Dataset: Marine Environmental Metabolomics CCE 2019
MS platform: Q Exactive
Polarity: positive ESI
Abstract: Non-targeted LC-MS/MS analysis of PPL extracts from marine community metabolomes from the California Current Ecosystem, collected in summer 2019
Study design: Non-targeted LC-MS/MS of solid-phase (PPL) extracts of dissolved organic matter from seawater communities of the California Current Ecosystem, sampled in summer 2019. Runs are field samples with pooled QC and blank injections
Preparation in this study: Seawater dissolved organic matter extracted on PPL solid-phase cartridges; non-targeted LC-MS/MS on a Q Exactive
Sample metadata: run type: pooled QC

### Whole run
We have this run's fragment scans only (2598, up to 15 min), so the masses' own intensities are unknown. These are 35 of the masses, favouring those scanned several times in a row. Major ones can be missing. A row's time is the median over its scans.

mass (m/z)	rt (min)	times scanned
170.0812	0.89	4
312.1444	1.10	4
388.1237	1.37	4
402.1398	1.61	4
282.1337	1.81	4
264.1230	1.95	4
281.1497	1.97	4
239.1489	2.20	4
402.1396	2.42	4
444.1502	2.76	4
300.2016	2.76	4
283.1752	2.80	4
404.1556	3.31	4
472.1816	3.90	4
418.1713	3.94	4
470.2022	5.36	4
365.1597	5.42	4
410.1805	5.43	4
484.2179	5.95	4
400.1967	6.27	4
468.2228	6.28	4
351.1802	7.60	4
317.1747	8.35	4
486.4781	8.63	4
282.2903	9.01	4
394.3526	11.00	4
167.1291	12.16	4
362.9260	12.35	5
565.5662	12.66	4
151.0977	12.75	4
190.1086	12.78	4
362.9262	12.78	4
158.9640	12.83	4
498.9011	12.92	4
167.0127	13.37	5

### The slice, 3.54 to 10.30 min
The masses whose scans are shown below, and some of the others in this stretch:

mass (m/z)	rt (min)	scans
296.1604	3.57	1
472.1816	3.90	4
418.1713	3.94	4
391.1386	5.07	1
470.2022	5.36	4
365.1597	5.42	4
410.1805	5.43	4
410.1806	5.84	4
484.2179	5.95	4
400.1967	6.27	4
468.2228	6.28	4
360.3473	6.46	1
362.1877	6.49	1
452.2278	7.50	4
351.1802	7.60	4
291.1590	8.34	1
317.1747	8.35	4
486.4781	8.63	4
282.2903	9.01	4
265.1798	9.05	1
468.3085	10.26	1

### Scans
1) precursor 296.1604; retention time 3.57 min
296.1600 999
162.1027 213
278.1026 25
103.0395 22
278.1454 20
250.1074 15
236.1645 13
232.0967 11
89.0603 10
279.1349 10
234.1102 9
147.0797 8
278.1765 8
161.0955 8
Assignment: Best ion formula, uncertain: C14H22N3O4+. Another ion of the same compound would help confirm this.
Assigned peaks: 103.0395 = C4H7O3+ loss of C10H15N3O; 162.1027 = C9H12N3+ loss of C5H10O4; 232.0967 = C13H14NO3+; 250.1074 = C13H16NO4+ loss of CH6N2; 279.1349 = C14H19N2O4+ loss of NH3; 296.1600 = precursor

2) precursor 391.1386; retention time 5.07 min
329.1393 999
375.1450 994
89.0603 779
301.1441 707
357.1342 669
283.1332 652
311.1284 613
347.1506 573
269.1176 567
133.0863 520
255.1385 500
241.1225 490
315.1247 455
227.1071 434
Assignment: Composition C20H23O8+; not identified further. Possibly formed in the source.
Assigned peaks: 89.0603 = C4H9O2+; 227.1071 = C15H15O2+ loss of C5H8O6; 241.1225 = C16H17O2+ loss of C4H6O6; 255.1385 = C17H19O2+ loss of C3H4O6; 269.1176 = C17H17O3+ loss of C3H6O5; 283.1332 = C18H19O3+ loss of C2H4O5; 301.1441 = C18H21O4+ loss of C2H2O4; 311.1284 = C19H19O4+ loss of CH4O4; 315.1247 = C18H19O5+ loss of C2H4O3; 329.1393 = C19H21O5+ loss of CH2O3; 347.1506 = C19H23O6+ loss of CO2

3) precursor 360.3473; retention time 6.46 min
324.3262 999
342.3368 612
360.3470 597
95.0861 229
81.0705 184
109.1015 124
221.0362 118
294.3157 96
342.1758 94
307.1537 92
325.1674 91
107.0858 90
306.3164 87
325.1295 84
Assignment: Likely formula C21H45NO3 ([M+H]+, ion C21H46NO3+).
Assigned peaks: 81.0705 = C6H9+; 95.0861 = C7H11+; 107.0858 = C8H11+; 109.1015 = C8H13+; 294.3157 = C20H40N+; 306.3164 = C21H40N+ loss of 3 H2O; 324.3262 = C21H42NO+ loss of 2 H2O; 342.3368 = C21H44NO2+ loss of H2O; 360.3470 = precursor

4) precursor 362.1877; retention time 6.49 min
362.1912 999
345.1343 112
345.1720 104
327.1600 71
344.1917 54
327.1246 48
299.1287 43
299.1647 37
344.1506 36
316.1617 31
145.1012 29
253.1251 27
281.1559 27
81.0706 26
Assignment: Low-mass fragments fit 81.0706 C6H9+.

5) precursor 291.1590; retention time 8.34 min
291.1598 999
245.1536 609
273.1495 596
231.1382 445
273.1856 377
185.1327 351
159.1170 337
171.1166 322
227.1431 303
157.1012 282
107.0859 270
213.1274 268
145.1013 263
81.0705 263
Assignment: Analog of parthenolide (C=C1C(=O)OC2C1CCC(C)=CCCC1(C)OC21); mass difference +42.0106, +C2H2O. So [M+H]+ of C17H22O4. The link is tentative.
Assigned peaks: 81.0705 = C6H9+; 107.0859 = C8H11+ loss of C9H12O4; 157.1012 = C12H13+ loss of C5H10O4; 159.1170 = C12H15+ loss of C5H8O4; 171.1166 = C13H15+ loss of C4H8O4; 185.1327 = C14H17+ loss of C3H6O4; 213.1274 = C15H17O+ loss of C2H6O3; 227.1431 = C16H19O+ loss of CH2O2 + H2O; 231.1382 = C15H19O2+ loss of C2H4O2; 245.1536 = C16H21O2+ loss of CH2O2; 273.1495 = C17H21O3+ loss of H2O; 291.1598 = precursor

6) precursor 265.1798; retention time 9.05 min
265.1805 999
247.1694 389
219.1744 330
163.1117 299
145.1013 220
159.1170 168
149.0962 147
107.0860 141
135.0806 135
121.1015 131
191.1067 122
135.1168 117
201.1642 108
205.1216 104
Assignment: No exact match. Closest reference: Walleminone, C=C1CC(O)C(O)C(C)C(=O)CC2C1CC2(C)C ([M+H-H2O]+ 235.1693), shifted by +30.0106 (+CH2O). That gives C16H25O3+. The formula is firmer than the structure.
Assigned peaks: 107.0860 = C8H11+ loss of C8H14O3; 121.1015 = C9H13+ loss of C7H12O3; 135.0806 = C9H11O+ loss of C7H14O2; 135.1168 = C10H15+ loss of C6H10O3; 149.0962 = C10H13O+ loss of C6H12O2; 159.1170 = C12H15+ loss of C4H10O3; 163.1117 = C11H15O+ loss of C5H10O2; 191.1067 = C12H15O2+ loss of C4H10O; 219.1744 = C15H23O+ loss of CH2O2; 247.1694 = C16H23O2+ loss of H2O; 265.1805 = precursor

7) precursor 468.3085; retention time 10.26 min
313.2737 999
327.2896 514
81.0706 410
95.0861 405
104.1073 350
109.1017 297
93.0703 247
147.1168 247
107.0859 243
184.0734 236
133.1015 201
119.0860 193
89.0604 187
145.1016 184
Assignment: Best ion formula, uncertain: C22H47NO7P+.
Assigned peaks: 81.0706 = C6H9+; 89.0604 = C4H9O2+; 93.0703 = C7H9+; 95.0861 = C7H11+; 104.1073 = C5H14NO+; 107.0859 = C8H11+; 109.1017 = C8H13+; 119.0860 = C9H11+; 147.1168 = C11H15+; 184.0734 = C5H15NO4P+; 313.2737 = C19H37O3+ loss of C3H10NO4P; 327.2896 = C20H39O3+ loss of C2H8NO4P

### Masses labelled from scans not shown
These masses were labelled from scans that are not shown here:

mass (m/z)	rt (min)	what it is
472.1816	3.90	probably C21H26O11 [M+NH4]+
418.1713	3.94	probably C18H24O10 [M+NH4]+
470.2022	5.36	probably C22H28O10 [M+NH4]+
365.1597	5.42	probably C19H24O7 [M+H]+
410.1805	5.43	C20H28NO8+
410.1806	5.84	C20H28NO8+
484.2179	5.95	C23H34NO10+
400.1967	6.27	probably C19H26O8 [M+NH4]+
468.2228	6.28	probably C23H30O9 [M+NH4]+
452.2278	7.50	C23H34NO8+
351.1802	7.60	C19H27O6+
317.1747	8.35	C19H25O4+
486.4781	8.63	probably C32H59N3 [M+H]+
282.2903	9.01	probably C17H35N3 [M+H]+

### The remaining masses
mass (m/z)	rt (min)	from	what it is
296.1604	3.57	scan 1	tentatively C14H22N3O4+
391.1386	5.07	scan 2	probably C20H23O8+
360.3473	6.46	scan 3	probably C21H45NO3 [M+H]+
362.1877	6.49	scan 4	unknown
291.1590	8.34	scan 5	probably C17H22O4 [M+H]+
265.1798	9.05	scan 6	C16H25O3+
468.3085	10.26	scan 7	tentatively C22H47NO7P+